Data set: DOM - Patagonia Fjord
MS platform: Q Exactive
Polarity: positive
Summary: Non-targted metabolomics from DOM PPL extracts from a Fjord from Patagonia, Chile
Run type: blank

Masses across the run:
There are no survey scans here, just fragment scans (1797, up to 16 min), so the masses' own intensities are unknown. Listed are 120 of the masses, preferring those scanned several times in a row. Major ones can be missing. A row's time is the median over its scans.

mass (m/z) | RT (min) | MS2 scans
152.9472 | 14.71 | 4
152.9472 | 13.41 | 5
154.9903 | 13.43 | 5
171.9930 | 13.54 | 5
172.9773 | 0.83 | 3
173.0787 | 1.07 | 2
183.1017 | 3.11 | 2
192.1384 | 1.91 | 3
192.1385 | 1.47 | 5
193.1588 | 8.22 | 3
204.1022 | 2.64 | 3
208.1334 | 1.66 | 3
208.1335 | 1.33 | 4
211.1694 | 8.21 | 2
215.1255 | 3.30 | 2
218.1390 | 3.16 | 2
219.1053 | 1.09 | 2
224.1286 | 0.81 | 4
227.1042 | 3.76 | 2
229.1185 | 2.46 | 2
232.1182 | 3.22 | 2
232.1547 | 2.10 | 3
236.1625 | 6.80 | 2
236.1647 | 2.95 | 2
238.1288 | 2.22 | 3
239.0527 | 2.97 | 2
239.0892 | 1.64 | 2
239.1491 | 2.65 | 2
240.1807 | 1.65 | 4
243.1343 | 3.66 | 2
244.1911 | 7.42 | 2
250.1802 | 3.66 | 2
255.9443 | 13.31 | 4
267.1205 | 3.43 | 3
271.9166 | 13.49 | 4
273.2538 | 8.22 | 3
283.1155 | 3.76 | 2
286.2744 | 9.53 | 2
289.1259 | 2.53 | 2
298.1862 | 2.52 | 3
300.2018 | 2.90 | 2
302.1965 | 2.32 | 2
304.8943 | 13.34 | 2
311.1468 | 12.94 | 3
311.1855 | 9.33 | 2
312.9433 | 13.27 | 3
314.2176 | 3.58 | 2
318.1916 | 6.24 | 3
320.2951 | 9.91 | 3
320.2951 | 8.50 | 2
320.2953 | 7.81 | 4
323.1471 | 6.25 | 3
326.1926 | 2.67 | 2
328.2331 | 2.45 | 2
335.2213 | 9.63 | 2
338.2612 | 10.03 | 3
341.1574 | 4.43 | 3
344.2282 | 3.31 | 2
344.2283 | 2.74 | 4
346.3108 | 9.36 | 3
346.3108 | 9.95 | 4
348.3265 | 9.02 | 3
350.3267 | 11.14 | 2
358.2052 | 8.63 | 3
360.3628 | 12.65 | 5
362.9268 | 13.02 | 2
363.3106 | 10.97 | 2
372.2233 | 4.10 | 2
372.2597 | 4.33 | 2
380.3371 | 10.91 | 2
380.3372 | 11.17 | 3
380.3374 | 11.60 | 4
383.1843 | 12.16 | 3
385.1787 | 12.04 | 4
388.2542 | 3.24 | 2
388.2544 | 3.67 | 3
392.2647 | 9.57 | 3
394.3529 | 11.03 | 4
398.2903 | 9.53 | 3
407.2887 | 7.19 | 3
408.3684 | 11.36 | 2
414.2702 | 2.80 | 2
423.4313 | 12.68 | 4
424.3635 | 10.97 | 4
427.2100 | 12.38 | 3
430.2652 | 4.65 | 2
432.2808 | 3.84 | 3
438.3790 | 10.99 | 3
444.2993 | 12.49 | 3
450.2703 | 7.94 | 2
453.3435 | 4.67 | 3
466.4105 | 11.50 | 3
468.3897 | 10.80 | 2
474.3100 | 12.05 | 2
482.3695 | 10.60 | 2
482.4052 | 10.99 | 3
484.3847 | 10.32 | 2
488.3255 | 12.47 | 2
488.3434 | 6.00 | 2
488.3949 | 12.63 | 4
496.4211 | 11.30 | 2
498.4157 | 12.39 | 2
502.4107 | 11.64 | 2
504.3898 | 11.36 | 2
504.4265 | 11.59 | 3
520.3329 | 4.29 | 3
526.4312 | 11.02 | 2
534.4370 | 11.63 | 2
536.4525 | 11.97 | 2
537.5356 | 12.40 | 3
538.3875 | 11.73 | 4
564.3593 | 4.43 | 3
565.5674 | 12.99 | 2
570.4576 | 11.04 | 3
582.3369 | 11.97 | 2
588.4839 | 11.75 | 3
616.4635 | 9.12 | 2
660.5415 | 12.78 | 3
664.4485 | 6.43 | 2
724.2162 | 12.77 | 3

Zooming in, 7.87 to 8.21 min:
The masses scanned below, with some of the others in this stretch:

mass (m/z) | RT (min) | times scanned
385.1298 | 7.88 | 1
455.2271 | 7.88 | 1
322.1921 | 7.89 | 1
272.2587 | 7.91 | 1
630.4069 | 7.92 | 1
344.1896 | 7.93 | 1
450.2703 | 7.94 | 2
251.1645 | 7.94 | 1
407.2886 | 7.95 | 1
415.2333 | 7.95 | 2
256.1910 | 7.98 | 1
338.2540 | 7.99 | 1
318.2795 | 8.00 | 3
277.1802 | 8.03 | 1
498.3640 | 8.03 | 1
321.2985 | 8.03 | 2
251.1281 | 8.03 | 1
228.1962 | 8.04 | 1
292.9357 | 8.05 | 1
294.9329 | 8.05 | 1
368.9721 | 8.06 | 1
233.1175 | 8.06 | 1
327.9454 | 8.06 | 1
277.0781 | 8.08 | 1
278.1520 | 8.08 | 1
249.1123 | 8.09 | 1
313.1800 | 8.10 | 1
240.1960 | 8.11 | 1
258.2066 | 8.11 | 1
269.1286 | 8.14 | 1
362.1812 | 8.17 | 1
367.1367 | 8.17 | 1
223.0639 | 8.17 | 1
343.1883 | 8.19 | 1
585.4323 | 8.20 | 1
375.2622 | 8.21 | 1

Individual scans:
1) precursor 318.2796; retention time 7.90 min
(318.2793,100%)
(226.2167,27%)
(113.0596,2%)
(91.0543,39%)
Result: The ion is C21H36NO+.
Annotated peaks:
- 318.2793 C21H36NO+ precursor
- 226.2167 C14H28NO+ loss of C7H8
- 91.0543 C7H7+

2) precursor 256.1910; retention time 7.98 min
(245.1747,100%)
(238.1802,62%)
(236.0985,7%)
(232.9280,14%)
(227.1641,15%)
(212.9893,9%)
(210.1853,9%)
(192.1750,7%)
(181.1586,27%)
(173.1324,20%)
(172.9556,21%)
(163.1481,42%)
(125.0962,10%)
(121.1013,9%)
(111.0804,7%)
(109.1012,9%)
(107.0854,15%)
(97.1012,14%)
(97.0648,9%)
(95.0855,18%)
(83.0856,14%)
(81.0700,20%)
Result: The ion is C14H26NO3+.
Annotated peaks:
- 238.1802 C14H24NO2+ loss of H2O
- 227.1641 C13H23O3+ loss of CH3N
- 210.1853 C13H24NO+ loss of CH2O2
- 192.1750 C13H22N+ loss of CH2O2 + H2O
- 181.1586 C12H21O+ loss of C2H5NO2
- 173.1324 C13H17+
- 163.1481 C12H19+ loss of C2H7NO3
- 125.0962 C8H13O+
- 121.1013 C9H13+
- 111.0804 C7H11O+
- 109.1012 C8H13+
- 107.0854 C8H11+
- 97.1012 C7H13+
- 97.0648 C6H9O+
- 95.0855 C7H11+
- 83.0856 C6H11+
- 81.0700 C6H9+

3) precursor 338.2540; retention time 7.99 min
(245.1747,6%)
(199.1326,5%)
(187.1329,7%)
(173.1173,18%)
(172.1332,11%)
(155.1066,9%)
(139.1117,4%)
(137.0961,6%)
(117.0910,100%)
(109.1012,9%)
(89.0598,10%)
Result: C16H36NO6+; most likely C16H32O6 as [M+NH4]+. No structure assigned.
Annotated peaks:
- 245.1747 C13H25O4+
- 173.1173 C9H17O3+
- 172.1332 C9H18NO2+
- 155.1066 C9H15O2+
- 139.1117 C9H15O+
- 137.0961 C9H13O+
- 117.0910 C6H13O2+
- 109.1012 C8H13+
- 89.0598 C4H9O2+

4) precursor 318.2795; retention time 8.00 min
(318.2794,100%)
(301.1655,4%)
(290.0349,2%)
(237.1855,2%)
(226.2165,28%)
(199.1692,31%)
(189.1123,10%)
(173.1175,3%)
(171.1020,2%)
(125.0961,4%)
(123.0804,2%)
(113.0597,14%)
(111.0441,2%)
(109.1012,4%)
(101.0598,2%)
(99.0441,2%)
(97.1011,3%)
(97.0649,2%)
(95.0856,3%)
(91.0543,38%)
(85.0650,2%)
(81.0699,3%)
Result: Best ion formula, uncertain: C21H36NO+.
Annotated peaks:
- 318.2794 C21H36NO+ precursor
- 226.2165 C14H28NO+ loss of C7H8
- 125.0961 C8H13O+
- 123.0804 C8H11O+
- 109.1012 C8H13+
- 97.1011 C7H13+
- 97.0649 C6H9O+
- 95.0856 C7H11+
- 91.0543 C7H7+
- 85.0650 C5H9O+
- 81.0699 C6H9+

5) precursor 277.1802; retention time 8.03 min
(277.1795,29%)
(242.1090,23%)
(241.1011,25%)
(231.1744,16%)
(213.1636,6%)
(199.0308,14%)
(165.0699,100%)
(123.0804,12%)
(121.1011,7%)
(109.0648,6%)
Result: Best ion formula, uncertain: C17H25O3+. Some main peaks are unassigned, so the spectrum may be mixed.

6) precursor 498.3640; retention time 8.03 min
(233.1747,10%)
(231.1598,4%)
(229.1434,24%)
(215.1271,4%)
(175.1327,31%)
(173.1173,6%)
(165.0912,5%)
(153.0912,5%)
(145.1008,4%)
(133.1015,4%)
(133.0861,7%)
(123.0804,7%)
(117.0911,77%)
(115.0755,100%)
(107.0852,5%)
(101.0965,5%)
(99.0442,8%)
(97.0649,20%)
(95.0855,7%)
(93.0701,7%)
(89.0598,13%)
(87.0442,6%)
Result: C24H52NO9+; most likely C24H48O9 as [M+NH4]+. No structure assigned.
Annotated peaks:
- 233.1747 C12H25O4+
- 231.1598 C12H23O4+
- 229.1434 C12H21O4+
- 175.1327 C9H19O3+
- 173.1173 C9H17O3+
- 165.0912 C10H13O2+
- 153.0912 C9H13O2+
- 145.1008 C11H13+
- 133.0861 C6H13O3+
- 123.0804 C8H11O+
- 117.0911 C6H13O2+
- 115.0755 C6H11O2+
- 107.0852 C8H11+
- 101.0965 C6H13O+
- 99.0442 C5H7O2+
- 97.0649 C6H9O+
- 95.0855 C7H11+
- 93.0701 C7H9+
- 89.0598 C4H9O2+
- 87.0442 C4H7O2+

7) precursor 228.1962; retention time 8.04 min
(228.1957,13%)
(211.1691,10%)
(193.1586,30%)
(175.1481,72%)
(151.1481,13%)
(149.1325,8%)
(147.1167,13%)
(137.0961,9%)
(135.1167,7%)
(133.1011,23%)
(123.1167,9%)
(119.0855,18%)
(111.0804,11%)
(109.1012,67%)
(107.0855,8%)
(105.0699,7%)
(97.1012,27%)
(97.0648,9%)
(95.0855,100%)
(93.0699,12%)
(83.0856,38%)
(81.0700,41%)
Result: The ion is C13H26NO2+.
Annotated peaks:
- 228.1957 C13H26NO2+ precursor
- 211.1691 C13H23O2+ loss of NH3
- 193.1586 C13H21O+ loss of H2O + NH3
- 175.1481 C13H19+ loss of 2 H2O + NH3
- 151.1481 C11H19+ loss of C2H7NO2
- 149.1325 C11H17+
- 147.1167 C11H15+
- 135.1167 C10H15+
- 133.1011 C10H13+
- 123.1167 C9H15+
- 119.0855 C9H11+
- 111.0804 C7H11O+
- 109.1012 C8H13+
- 107.0855 C8H11+
- 105.0699 C8H9+
- 97.1012 C7H13+
- 97.0648 C6H9O+
- 95.0855 C7H11+
- 93.0699 C7H9+
- 83.0856 C6H11+
- 81.0700 C6H9+

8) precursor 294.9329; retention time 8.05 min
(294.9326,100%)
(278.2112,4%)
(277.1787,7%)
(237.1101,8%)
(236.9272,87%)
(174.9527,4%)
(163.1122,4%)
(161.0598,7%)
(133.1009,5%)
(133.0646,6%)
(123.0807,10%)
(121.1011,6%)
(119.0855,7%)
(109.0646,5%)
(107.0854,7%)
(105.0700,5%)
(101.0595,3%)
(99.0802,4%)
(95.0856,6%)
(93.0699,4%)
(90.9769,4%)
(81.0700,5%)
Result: Fragments with one fitting formula: 81.0700 C6H9+.

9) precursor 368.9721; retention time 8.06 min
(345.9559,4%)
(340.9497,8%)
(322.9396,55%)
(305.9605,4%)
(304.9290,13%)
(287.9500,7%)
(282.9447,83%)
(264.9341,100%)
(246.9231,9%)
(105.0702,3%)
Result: Likely inorganic or metal-containing ion.

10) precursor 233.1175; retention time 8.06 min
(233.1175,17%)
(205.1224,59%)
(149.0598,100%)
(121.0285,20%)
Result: The ion is C14H17O3+.
Annotated peaks:
- 233.1175 C14H17O3+ precursor
- 205.1224 C13H17O2+ loss of CO
- 149.0598 C9H9O2+ loss of C5H8O
- 121.0285 C7H5O2+

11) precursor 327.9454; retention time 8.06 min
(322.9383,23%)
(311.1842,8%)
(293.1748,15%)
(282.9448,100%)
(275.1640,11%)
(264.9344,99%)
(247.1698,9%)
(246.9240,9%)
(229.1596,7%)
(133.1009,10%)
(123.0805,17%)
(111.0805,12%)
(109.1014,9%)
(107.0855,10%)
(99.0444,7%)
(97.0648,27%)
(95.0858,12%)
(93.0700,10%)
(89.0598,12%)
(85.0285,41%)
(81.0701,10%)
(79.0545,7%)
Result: Fragments with one fitting formula: 123.0805 C8H11O+, 111.0805 C7H11O+, 109.1014 C8H13+, 107.0855 C8H11+, 99.0444 C5H7O2+, 97.0648 C6H9O+, 95.0858 C7H11+, 93.0700 C7H9+, 89.0598 C4H9O2+, 85.0285 C4H5O2+, 81.0701 C6H9+, 79.0545 C6H7+.

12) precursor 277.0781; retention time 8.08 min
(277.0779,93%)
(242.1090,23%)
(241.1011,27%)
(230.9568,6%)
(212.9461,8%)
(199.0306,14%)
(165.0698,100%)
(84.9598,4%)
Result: The ion is C19H14Cl+.
Annotated peaks:
- 277.0779 C19H14Cl+ precursor
- 242.1090 C19H14+•
- 241.1011 C19H13+ loss of HCl
- 199.0306 C13H8Cl+ loss of C6H6
- 165.0698 C13H9+

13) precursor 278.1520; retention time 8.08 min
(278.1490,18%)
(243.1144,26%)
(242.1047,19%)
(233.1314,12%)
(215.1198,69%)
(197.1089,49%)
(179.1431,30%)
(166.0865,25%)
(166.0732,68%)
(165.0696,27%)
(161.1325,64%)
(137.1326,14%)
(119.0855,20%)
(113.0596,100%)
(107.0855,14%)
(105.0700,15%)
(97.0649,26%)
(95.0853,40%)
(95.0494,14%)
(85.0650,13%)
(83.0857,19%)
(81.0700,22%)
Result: Best ion formula, uncertain: C14H25KNO2+. Another ion of the same compound would help confirm this.
Annotated peaks:
- 278.1490 C14H25KNO2+ precursor
- 243.1144 C14H20KO+ loss of H2O + NH3
- 215.1198 C13H20K+ loss of CH5NO2
- 179.1431 C12H19O+ loss of C2H6KNO
- 161.1325 C12H17+
- 137.1326 C10H17+
- 119.0855 C9H11+
- 113.0596 C6H9O2+
- 107.0855 C8H11+
- 105.0700 C8H9+
- 97.0649 C6H9O+
- 95.0853 C7H11+
- 95.0494 C6H7O+
- 85.0650 C5H9O+
- 83.0857 C6H11+
- 81.0700 C6H9+

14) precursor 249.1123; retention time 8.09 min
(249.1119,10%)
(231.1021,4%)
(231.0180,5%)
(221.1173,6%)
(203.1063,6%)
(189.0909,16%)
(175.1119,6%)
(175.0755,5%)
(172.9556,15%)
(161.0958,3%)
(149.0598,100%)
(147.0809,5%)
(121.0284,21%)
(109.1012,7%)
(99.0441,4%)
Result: The ion is C14H17O4+.
Annotated peaks:
- 249.1119 C14H17O4+ precursor
- 221.1173 C13H17O3+ loss of CO
- 203.1063 C13H15O2+ loss of CH2O2
- 189.0909 C12H13O2+ loss of C2H4O2
- 175.1119 C12H15O+ loss of C2H2O3
- 175.0755 C11H11O2+ loss of C3H6O2
- 149.0598 C9H9O2+
- 147.0809 C10H11O+
- 121.0284 C7H5O2+
- 109.1012 C8H13+

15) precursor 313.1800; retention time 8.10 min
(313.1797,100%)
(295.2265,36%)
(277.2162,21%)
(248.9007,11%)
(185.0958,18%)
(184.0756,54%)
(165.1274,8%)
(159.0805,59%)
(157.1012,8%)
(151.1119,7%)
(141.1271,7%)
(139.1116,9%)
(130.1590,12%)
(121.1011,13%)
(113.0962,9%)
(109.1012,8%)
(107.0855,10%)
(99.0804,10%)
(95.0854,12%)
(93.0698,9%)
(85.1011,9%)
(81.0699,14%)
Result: Fragments with one fitting formula: 165.1274 C11H17O+, 157.1012 C12H13+, 151.1119 C10H15O+, 139.1116 C9H15O+, 130.1590 C8H20N+, 121.1011 C9H13+, 113.0962 C7H13O+, 109.1012 C8H13+, 107.0855 C8H11+, 99.0804 C6H11O+, 95.0854 C7H11+, 93.0698 C7H9+, 85.1011 C6H13+, 81.0699 C6H9+.

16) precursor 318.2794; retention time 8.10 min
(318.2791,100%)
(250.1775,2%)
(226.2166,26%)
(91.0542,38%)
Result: The ion is C21H36NO+.
Annotated peaks:
- 318.2791 C21H36NO+ precursor
- 226.2166 C14H28NO+ loss of C7H8
- 91.0542 C7H7+

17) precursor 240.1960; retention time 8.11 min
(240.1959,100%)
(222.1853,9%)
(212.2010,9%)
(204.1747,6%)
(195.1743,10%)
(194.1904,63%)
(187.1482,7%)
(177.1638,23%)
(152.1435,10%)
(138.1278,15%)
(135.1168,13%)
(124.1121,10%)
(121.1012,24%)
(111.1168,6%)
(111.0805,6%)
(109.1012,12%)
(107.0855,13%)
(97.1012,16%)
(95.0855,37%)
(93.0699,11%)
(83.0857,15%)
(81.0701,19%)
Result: The ion is C14H26NO2+.
Annotated peaks:
- 240.1959 C14H26NO2+ precursor
- 222.1853 C14H24NO+ loss of H2O
- 212.2010 C13H26NO+ loss of CO
- 204.1747 C14H22N+ loss of 2 H2O
- 195.1743 C13H23O+ loss of CH3NO
- 194.1904 C13H24N+ loss of CH2O2
- 187.1482 C14H19+ loss of 2 H2O + NH3
- 177.1638 C13H21+ loss of CH5NO2
- 152.1435 C10H18N+ loss of C4H8O2
- 138.1278 C9H16N+
- 135.1168 C10H15+
- 124.1121 C8H14N+
- 121.1012 C9H13+
- 111.1168 C8H15+
- 111.0805 C7H11O+
- 109.1012 C8H13+
- 107.0855 C8H11+
- 97.1012 C7H13+
- 95.0855 C7H11+
- 93.0699 C7H9+
- 83.0857 C6H11+
- 81.0701 C6H9+

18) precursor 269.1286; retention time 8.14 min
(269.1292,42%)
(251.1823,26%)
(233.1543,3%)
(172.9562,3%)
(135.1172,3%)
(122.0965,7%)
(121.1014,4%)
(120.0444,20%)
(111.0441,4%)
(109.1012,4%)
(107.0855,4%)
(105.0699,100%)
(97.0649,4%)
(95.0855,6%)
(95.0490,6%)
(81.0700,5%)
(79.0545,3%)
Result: C16H17N2O2+; most likely C16H16N2O2 as [M+H]+. No structure assigned.
Annotated peaks:
- 269.1292 C16H17N2O2+ precursor
- 122.0965 C8H12N+
- 120.0444 C7H6NO+
- 109.1012 C8H13+
- 107.0855 C8H11+
- 105.0699 C8H9+
- 95.0855 C7H11+
- 95.0490 C6H7O+
- 81.0700 C6H9+
Candidates for C16H16N2O2 [M+H]+, with the chance of each:
- 2-hydroxyimino-2-phenyl-N-(2-phenylethyl)acetamide, O=C(NCCc1ccccc1)C(=NO)c1ccccc1: 43%
- not listed: 57%

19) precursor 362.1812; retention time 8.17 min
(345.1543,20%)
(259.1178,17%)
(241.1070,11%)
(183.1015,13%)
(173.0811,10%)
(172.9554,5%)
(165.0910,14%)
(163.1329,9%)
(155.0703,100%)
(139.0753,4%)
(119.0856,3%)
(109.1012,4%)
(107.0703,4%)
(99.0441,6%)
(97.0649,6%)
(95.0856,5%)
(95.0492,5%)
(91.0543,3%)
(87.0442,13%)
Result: C16H28NO8+; most likely C16H24O8 as [M+NH4]+. No structure assigned.
Annotated peaks:
- 345.1543 C16H25O8+ loss of NH3
- 259.1178 C12H19O6+
- 241.1070 C12H17O5+
- 183.1015 C10H15O3+
- 173.0811 C8H13O4+
- 165.0910 C10H13O2+
- 163.1329 C8H19O3+
- 155.0703 C8H11O3+
- 99.0441 C5H7O2+
- 97.0649 C6H9O+
- 95.0856 C7H11+
- 95.0492 C6H7O+
- 87.0442 C4H7O2+
Candidates for C16H24O8 [M+NH4]+, with the chance of each:
- CC1CC(=O)OC(C)CC(=O)OC(C)CC(=O)OC(C)CC(=O)O1: 46%
- not listed: 54%

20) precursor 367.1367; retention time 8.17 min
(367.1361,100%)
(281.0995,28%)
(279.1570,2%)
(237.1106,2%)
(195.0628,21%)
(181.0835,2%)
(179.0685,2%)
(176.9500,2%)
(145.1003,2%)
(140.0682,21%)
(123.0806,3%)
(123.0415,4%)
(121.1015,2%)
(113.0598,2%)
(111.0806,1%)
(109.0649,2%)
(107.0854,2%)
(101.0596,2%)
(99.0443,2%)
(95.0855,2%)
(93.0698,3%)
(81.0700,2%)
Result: Elutes with scan 19, and together they fit one molecule, C16H24O8, as [M+NH4]+ there and [M+Na]+ here. So this ion is probably C16H24NaO8+.
Annotated peaks:
- 367.1361 C16H24NaO8+ precursor
- 281.0995 C12H18NaO6+ loss of C4H6O2
- 279.1570 C14H24NaO4+ loss of C2O4
- 237.1106 C11H18NaO4+
- 195.0628 C8H12NaO4+
- 181.0835 C8H14NaO3+
- 179.0685 C8H12NaO3+
- 145.1003 C11H13+
- 123.0806 C8H11O+
- 123.0415 C5H8NaO2+
- 121.1015 C9H13+
- 113.0598 C6H9O2+
- 111.0806 C7H11O+
- 109.0649 C7H9O+
- 107.0854 C8H11+
- 101.0596 C5H9O2+
- 99.0443 C5H7O2+
- 95.0855 C7H11+
- 93.0698 C7H9+
- 81.0700 C6H9+

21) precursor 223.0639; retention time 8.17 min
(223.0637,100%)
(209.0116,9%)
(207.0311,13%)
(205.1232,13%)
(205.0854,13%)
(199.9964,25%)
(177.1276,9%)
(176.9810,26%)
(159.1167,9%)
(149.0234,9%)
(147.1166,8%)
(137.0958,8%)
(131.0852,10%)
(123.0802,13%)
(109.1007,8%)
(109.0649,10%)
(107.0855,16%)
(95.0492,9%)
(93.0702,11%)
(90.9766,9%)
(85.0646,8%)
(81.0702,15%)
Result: Fragments with one fitting formula: 131.0852 C10H11+, 109.0649 C7H9O+, 107.0855 C8H11+, 95.0492 C6H7O+, 93.0702 C7H9+, 85.0646 C5H9O+, 81.0702 C6H9+.

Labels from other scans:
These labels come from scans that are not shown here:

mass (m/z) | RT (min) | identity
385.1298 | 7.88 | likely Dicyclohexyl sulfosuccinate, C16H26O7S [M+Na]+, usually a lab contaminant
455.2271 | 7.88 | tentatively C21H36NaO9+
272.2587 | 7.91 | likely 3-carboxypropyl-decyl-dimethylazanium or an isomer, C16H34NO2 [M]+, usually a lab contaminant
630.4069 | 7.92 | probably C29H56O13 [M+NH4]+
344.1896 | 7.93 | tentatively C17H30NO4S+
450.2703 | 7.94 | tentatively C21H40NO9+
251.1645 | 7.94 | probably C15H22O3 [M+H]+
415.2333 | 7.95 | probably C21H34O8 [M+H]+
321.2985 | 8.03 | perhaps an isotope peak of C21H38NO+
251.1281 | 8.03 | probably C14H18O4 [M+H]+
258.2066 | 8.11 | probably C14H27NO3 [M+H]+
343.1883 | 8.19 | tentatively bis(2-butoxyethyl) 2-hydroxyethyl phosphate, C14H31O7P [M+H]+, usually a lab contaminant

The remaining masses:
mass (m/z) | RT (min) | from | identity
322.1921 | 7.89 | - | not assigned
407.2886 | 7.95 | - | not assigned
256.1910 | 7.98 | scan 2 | C14H26NO3+
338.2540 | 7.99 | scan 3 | probably C16H32O6 [M+NH4]+
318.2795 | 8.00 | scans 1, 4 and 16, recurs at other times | C21H36NO+ (perhaps background, or a peak's tail)
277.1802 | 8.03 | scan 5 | tentatively C17H25O3+ (the spectrum may be mixed)
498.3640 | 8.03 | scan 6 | probably C24H48O9 [M+NH4]+
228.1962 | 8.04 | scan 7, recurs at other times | C13H26NO2+ (perhaps background, or a peak's tail)
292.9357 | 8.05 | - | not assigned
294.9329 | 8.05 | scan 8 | not assigned
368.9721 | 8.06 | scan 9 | probably an inorganic or metal-containing ion
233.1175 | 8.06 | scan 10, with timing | probably [M+H-H2O]+ of the molecule that gives 251.1281 (C14H18O4)
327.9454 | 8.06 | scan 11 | not assigned
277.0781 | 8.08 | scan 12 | C19H14Cl+
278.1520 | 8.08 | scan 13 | tentatively C14H25KNO2+
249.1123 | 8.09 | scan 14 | C14H17O4+
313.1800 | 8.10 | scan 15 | not assigned
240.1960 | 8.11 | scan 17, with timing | probably [M+H-H2O]+ of the molecule that gives 258.2066 (C14H27NO3)
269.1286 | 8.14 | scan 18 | probably C16H16N2O2 [M+H]+
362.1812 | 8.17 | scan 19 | probably C16H24O8 [M+NH4]+
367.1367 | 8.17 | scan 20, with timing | probably [M+Na]+ of the molecule that gives 362.1812 (C16H24O8)
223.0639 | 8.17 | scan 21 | not assigned
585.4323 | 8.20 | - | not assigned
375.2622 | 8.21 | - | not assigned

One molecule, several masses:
- At 8.03 min, 2 masses probably come from one molecule, C14H18O4: 251.1281 [M+H]+ and 233.1175 [M+H-H2O]+.
- At 8.11 min, 2 masses probably come from one molecule, C14H27NO3: 258.2066 [M+H]+ and 240.1960 [M+H-H2O]+.
- At 8.17 min, 2 masses probably come from one molecule, C16H24O8: 362.1812 [M+NH4]+ and 367.1367 [M+Na]+.